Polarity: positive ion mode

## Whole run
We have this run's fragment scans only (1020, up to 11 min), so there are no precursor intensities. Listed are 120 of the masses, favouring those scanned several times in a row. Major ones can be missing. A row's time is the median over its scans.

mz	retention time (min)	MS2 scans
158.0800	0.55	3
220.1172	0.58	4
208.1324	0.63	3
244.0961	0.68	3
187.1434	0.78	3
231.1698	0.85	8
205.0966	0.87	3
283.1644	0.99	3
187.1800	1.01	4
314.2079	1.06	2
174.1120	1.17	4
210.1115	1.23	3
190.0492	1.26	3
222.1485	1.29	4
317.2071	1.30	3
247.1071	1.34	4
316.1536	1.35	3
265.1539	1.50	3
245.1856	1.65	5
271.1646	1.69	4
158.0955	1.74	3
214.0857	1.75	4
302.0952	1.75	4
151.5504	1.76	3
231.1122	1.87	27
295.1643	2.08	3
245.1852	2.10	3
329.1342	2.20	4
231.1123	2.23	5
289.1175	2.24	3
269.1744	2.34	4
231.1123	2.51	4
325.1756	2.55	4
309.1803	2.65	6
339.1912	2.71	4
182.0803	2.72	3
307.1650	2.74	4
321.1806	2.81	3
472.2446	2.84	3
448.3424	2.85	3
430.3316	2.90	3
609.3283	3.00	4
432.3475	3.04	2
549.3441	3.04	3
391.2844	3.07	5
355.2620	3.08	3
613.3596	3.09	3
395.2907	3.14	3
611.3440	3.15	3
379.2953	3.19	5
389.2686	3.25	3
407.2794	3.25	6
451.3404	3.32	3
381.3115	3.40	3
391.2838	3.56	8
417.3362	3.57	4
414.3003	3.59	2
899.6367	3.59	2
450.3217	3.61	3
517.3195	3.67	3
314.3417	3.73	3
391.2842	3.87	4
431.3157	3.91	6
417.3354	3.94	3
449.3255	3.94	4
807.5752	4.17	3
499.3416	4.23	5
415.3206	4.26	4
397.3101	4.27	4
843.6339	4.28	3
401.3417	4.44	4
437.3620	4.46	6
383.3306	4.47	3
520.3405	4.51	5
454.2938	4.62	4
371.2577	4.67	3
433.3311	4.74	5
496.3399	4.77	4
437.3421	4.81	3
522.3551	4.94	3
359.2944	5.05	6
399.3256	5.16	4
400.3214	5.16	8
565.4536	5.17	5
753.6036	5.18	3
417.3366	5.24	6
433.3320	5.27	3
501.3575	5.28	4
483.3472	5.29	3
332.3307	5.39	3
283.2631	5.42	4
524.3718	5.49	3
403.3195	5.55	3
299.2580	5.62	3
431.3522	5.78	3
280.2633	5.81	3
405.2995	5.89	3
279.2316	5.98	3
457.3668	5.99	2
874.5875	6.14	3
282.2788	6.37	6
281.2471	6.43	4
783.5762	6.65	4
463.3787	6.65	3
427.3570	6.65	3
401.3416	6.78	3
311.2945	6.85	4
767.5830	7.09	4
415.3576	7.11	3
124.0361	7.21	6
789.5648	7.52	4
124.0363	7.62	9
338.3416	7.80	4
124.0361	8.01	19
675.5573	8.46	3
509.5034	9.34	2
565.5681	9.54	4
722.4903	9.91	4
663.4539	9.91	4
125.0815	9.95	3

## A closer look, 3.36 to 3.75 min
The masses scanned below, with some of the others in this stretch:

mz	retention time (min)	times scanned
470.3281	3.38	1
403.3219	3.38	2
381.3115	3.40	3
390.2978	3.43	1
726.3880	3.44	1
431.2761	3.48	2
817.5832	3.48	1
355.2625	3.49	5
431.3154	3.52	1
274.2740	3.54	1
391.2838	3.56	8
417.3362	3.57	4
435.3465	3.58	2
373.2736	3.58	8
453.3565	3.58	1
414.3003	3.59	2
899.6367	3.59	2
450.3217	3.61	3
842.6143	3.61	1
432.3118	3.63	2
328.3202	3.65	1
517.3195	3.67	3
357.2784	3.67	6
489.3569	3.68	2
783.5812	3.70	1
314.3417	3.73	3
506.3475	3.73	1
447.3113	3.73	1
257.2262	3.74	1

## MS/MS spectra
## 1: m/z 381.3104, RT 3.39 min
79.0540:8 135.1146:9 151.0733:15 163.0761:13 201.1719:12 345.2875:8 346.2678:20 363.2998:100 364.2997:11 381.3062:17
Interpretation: Best ion formula, uncertain: C22H41N2O3+. (p = 0.90).
Peaks:
79.0540 C6H7+
345.2875 C22H37N2O+ (loss of 2 H2O)
363.2998 C22H39N2O2+ (loss of H2O)
381.3062 C22H41N2O3+ (precursor)

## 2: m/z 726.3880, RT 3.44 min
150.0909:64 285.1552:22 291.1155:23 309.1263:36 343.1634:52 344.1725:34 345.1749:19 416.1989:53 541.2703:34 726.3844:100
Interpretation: Ranked ion formulas (unconfirmed): C37H60NO11S+ 0.08. By mass alone: 150.0909 C9H12NO+.

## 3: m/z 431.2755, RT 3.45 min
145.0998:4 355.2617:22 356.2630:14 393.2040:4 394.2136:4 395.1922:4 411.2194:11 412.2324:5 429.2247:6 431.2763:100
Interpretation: Best ion formula, uncertain: C24H40NaO5+.

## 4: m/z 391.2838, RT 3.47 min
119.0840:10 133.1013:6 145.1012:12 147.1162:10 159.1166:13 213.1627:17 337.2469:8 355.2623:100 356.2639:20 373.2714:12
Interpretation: The ion is C24H39O4+. (p = 1.00). Class: Steroids and steroid derivatives.
Peaks:
133.1013 C10H13+
145.1012 C11H13+
147.1162 C11H15+
159.1166 C12H15+
213.1627 C16H21+
355.2623 C24H35O2+ (loss of 2 H2O)
373.2714 C24H37O3+ (loss of H2O)

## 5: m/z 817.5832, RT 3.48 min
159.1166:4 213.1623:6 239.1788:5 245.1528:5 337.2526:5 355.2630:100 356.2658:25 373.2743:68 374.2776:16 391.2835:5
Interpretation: The ion is C48H81O10+. (p = 1.00). Class: Steroids and steroid derivatives.
Peaks:
159.1166 C12H15+
213.1623 C16H21+
239.1788 C18H23+
245.1528 C16H21O2+
337.2526 C24H33O+
355.2630 C24H35O2+
373.2743 C24H37O3+
391.2835 C24H39O4+

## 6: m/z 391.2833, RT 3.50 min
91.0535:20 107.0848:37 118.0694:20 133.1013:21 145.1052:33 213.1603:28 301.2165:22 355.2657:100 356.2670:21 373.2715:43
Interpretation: C24H39O4+; most likely C24H38O4 as [M+H]+. No structure assigned.

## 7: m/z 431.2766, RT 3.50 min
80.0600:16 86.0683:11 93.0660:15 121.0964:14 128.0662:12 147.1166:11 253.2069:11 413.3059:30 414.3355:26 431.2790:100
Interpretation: By mass alone: 147.1166 C11H15+, 121.0964 C4H13N2O2+.

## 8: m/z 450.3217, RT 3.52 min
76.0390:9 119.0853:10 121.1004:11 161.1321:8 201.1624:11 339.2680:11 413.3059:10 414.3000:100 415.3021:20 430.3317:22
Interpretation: The ion is C26H44NO5+. (p = 1.00). Class: Steroids and steroid derivatives.
Peaks:
76.0390 C2H6NO2+
119.0853 C9H11+
121.1004 C9H13+
161.1321 C12H17+
201.1624 C15H21+
339.2680 C24H35O+
414.3000 C26H40NO3+ (loss of 2 H2O)

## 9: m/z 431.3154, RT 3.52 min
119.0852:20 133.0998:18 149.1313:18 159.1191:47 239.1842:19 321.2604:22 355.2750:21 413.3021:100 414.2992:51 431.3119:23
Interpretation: The ion is C27H43O4+. Some main peaks are unassigned, so the spectrum may be mixed.

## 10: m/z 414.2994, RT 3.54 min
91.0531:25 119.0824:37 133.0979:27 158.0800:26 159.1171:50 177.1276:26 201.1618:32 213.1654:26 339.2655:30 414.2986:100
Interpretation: The ion is C26H40NO3+. Possibly formed in the source.

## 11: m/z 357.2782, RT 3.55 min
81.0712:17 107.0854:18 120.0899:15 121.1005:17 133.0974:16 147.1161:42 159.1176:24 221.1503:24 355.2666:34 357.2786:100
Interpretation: The ion is C24H37O2+.

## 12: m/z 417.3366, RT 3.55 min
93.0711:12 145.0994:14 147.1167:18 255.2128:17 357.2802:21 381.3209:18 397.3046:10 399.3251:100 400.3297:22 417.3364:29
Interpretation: The ion is C27H45O3+. (p = 0.99). Class: Steroids and steroid derivatives.
Peaks:
147.1167 C11H15+
399.3251 C27H43O2+ (loss of H2O)
417.3364 C27H45O3+ (precursor)

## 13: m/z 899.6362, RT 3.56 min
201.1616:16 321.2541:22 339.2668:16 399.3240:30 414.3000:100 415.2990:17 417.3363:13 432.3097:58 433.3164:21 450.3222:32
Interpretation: The ion is C52H87N2O10+. (p = 1.00).
Peaks:
321.2541 C19H33N2O2+
339.2668 C24H35O+
399.3240 C27H43O2+
414.3000 C26H40NO3+
415.2990 C30H39O+
417.3363 C27H45O3+
432.3097 C26H42NO4+
433.3164 C23H45O7+

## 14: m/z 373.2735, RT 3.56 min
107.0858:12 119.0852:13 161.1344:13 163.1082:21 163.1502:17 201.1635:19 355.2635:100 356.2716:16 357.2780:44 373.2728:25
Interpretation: The ion is C24H37O3+. (p = 0.99). Class: Steroids and steroid derivatives.
Peaks:
107.0858 C8H11+
119.0852 C9H11+
201.1635 C15H21+
355.2635 C24H35O2+ (loss of H2O)
356.2716 C24H36O2+•
373.2728 C24H37O3+ (precursor)

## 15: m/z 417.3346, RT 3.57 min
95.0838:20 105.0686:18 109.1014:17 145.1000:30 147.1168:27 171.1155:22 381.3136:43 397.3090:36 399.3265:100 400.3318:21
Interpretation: The ion is C27H45O3+. (p = 1.00).
Peaks:
105.0686 C8H9+
109.1014 C8H13+
145.1000 C11H13+
147.1168 C11H15+
171.1155 C13H15+
381.3136 C27H41O+ (loss of 2 H2O)
399.3265 C27H43O2+ (loss of H2O)

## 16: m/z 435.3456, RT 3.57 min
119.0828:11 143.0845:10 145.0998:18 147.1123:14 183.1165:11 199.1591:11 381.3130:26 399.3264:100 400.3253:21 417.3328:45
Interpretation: The ion is C27H47O4+. (p = 1.00).
Peaks:
143.0845 C11H11+
145.0998 C11H13+
183.1165 C14H15+
381.3130 C27H41O+ (loss of 3 H2O)
399.3264 C27H43O2+ (loss of 2 H2O)
417.3328 C27H45O3+ (loss of H2O)

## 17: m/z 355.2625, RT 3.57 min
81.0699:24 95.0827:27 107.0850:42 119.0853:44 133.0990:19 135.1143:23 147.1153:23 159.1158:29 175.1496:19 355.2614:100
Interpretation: Elutes with scan 6, and the two masses fit one molecule, C24H38O4, as [M+H]+ there and [M+H-2H2O]+ here. The ion is then C24H35O2+.

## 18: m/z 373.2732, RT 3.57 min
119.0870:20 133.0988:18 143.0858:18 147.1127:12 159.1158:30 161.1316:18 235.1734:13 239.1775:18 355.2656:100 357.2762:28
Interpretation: The ion is C24H37O3+.

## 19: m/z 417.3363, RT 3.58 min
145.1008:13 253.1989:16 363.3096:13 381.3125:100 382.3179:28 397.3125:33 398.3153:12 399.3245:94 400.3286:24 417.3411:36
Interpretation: The ion is C27H45O3+. This scan alone may not settle the call. (p = 0.97).
Peaks:
145.1008 C11H13+
381.3125 C27H41O+ (loss of 2 H2O)
399.3245 C27H43O2+ (loss of H2O)

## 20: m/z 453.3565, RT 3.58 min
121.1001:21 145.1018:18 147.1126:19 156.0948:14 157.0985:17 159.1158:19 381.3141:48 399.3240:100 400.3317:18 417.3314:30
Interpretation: The ion is C27H49O5+. (p = 0.99). Class: Steroids and steroid derivatives.
Peaks:
121.1001 C9H13+
159.1158 C12H15+
381.3141 C27H41O+
399.3240 C27H43O2+ (loss of 3 H2O)
400.3317 C27H44O2+•

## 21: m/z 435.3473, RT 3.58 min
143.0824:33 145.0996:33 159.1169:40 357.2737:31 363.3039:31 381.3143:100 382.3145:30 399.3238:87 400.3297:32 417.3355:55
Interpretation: The ion is C27H47O4+. Some main peaks are unassigned, so the spectrum may be mixed.

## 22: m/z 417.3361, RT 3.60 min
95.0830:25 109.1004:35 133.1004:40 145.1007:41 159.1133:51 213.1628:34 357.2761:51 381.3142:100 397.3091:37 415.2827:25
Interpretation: The ion is C27H45O3+.

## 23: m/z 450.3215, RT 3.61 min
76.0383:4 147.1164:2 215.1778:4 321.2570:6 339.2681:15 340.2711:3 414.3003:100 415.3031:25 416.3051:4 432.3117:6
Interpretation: Level 2: Glycoursodeoxycholic acid | C26H43NO5 | [M+H]+ | CC(CCC(=O)NCC(=O)O)C1CCC2C3C(O)CC4CC(O)CCC4(C)C3CCC12C Ambiguous: glycodeoxycholic acid (CC(CCC(=O)NCC(=O)O)C1CCC2C3CCC4CC(O)CCC4(C)C3CC(O)C12C) fits too. Belongs to Lipids and lipid-like molecules / Steroids and steroid derivatives.
Peaks:
76.0383 C2H6NO2+
215.1778 C16H23+
321.2570 C24H33+
339.2681 C24H35O+
414.3003 C26H40NO3+ (loss of 2 H2O)
432.3117 C26H42NO4+ (loss of H2O)

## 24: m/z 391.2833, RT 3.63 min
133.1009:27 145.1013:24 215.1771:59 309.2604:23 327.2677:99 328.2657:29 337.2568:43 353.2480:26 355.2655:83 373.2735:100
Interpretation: The ion is C24H39O4+. This scan alone may not settle the call.

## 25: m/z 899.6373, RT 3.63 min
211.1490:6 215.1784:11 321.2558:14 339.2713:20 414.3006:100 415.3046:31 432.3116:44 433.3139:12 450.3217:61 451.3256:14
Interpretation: Comes out with scan 23, and the two masses fit one molecule, C26H43NO5, as [M+H]+ there and [2M+H]+ here. That would make the ion C52H87N2O10+.
Peaks:
215.1784 C16H23+
321.2558 C24H33+
414.3006 C26H40NO3+
450.3217 C26H44NO5+

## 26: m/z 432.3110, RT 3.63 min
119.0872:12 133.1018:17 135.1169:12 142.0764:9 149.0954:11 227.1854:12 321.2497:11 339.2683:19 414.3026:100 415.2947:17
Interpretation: Appears at about the same time as scan 23, and together they fit one molecule, C26H43NO5, as [M+H]+ there and [M+H-H2O]+ here. So this ion is probably C26H42NO4+.

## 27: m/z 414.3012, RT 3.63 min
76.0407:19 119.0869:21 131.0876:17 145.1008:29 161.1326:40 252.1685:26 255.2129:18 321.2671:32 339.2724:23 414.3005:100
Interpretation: The ion is C26H40NO3+. This scan alone may not settle the call.

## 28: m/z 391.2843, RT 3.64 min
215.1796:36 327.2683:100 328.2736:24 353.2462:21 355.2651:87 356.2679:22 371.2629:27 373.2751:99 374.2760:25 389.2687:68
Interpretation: The ion is C24H39O4+. This scan alone may not settle the call.

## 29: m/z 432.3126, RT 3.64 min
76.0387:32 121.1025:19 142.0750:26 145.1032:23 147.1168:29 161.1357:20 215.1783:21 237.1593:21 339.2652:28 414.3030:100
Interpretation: Comes out with scan 23, and together they fit one molecule, C26H43NO5, as [M+H]+ there and [M+H-H2O]+ here. So this ion is probably C26H42NO4+.

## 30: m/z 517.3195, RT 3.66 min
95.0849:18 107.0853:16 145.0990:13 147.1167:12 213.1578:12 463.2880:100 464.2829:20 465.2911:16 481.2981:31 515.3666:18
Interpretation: The ion is C27H49O7S+. This scan alone may not settle the call. (p = 0.95).
Peaks:
95.0849 C7H11+
107.0853 C8H11+
147.1167 C11H15+
463.2880 C27H43O4S+ (loss of 3 H2O)
481.2981 C27H45O5S+ (loss of 2 H2O)

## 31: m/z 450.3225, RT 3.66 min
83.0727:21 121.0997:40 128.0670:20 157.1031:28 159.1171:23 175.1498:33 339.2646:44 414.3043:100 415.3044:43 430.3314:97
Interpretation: The ion is C26H44NO5+.

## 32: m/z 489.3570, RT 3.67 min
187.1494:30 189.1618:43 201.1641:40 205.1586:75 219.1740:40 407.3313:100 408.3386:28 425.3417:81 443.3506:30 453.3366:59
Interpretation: The ion is C30H49O5+. (p = 1.00).
Peaks:
201.1641 C15H21+
205.1586 C14H21O+
219.1740 C15H23O+
407.3313 C29H43O+
408.3386 C29H44O+•
425.3417 C29H45O2+ (loss of CH2O2 + H2O)
443.3506 C29H47O3+ (loss of CH2O2)
453.3366 C30H45O3+ (loss of 2 H2O)

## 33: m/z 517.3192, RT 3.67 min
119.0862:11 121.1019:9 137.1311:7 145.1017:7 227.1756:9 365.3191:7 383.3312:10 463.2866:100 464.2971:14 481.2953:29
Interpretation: C27H49O7S+; most likely C27H48O7S as [M+H]+. No structure assigned. (p = 0.71). Class: Steroids and steroid derivatives.
Peaks:
137.1311 C10H17+
383.3312 C24H47OS+
463.2866 C27H43O4S+ (loss of 3 H2O)
481.2953 C27H45O5S+ (loss of 2 H2O)

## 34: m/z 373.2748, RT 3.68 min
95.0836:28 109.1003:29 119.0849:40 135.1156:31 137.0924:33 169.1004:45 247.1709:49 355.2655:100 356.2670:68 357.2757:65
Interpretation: The ion is C24H37O3+. This scan alone may not settle the call. Some main peaks are unassigned, so the spectrum may be mixed.

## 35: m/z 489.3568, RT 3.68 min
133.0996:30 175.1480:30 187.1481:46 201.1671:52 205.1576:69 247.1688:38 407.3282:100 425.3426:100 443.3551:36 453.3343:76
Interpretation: The ion is C30H49O5+. This scan alone may not settle the call.

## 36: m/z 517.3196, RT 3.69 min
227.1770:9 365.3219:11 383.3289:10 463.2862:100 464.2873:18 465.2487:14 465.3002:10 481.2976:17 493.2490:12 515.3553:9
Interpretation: The ion is C27H49O7S+. (p = 0.96). Class: Steroids and steroid derivatives.
Candidates for C27H48O7S [M+H]+, with the chance of each:
CC(CCCC(C)C1CCC2C1(C)CCC1C3(C)CCC(O)CC3CC(O)C12O)COS(=O)(=O)O (0.10)
none of these (0.90)
Peaks:
365.3219 C24H45S+
463.2862 C27H43O4S+ (loss of 3 H2O)
481.2976 C27H45O5S+ (loss of 2 H2O)

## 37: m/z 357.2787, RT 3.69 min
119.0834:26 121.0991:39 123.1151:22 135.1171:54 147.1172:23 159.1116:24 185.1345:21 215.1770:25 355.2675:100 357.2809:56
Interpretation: By mass alone: 135.1171 C10H15+.

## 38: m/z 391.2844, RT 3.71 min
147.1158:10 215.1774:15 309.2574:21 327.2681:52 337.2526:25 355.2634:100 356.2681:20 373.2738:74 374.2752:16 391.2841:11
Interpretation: The ion is C24H39O4+. (p = 1.00). Class: Steroids and steroid derivatives.
Peaks:
147.1158 C11H15+
309.2574 C23H33+
327.2681 C23H35O+ (loss of CH2O2 + H2O)
337.2526 C24H33O+ (loss of 3 H2O)
355.2634 C24H35O2+ (loss of 2 H2O)
373.2738 C24H37O3+ (loss of H2O)
391.2841 C24H39O4+ (precursor)

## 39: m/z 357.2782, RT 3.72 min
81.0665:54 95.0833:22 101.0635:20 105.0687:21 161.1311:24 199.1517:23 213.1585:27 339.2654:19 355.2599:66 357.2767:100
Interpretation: Best ion formula, uncertain: C24H37O2+. Some main peaks are unassigned, so the spectrum may be mixed.

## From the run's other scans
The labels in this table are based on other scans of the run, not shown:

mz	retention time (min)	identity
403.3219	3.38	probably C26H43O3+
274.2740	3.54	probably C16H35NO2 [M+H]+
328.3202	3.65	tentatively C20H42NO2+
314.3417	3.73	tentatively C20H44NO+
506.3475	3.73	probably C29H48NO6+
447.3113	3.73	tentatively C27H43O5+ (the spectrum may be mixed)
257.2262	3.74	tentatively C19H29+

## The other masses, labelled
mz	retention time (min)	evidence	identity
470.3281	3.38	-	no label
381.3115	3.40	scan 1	tentatively C22H41N2O3+
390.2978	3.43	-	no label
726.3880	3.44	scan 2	no label
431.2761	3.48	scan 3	tentatively C24H40NaO5+
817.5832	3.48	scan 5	C48H81O10+
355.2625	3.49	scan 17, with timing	probably [M+H-2H2O]+ of the molecule that gives 391.2838 (C24H38O4)
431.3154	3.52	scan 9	probably C27H43O4+ (the spectrum may be mixed)
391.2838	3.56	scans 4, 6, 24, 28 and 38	probably C24H38O4 [M+H]+
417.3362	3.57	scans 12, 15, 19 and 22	C27H45O3+
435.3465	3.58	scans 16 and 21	C27H47O4+
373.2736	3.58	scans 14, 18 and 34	C24H37O3+
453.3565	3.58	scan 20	C27H49O5+
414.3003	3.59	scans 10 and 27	probably C26H40NO3+
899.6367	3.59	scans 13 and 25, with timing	probably [2M+H]+ of the molecule that gives 450.3217 (putatively Glycoursodeoxycholic acid or an isomer)
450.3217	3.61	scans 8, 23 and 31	putatively Glycoursodeoxycholic acid or an isomer, C26H43NO5 [M+H]+
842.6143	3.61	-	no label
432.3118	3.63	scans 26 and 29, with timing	probably [M+H-H2O]+ of the molecule that gives 450.3217 (putatively Glycoursodeoxycholic acid or an isomer)
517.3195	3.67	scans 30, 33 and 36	probably C27H48O7S [M+H]+
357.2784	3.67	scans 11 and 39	probably C24H37O2+
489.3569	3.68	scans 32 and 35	C30H49O5+
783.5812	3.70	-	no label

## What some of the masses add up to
- At 3.56 min, 2 masses probably come from one molecule, C24H38O4: 391.2838 [M+H]+ and 355.2625 [M+H-2H2O]+.
- At 3.61 min, 3 masses probably come from one molecule, putatively Glycoursodeoxycholic acid or an isomer (C26H43NO5): 450.3217 [M+H]+, 432.3118 [M+H-H2O]+ and 899.6367 [2M+H]+.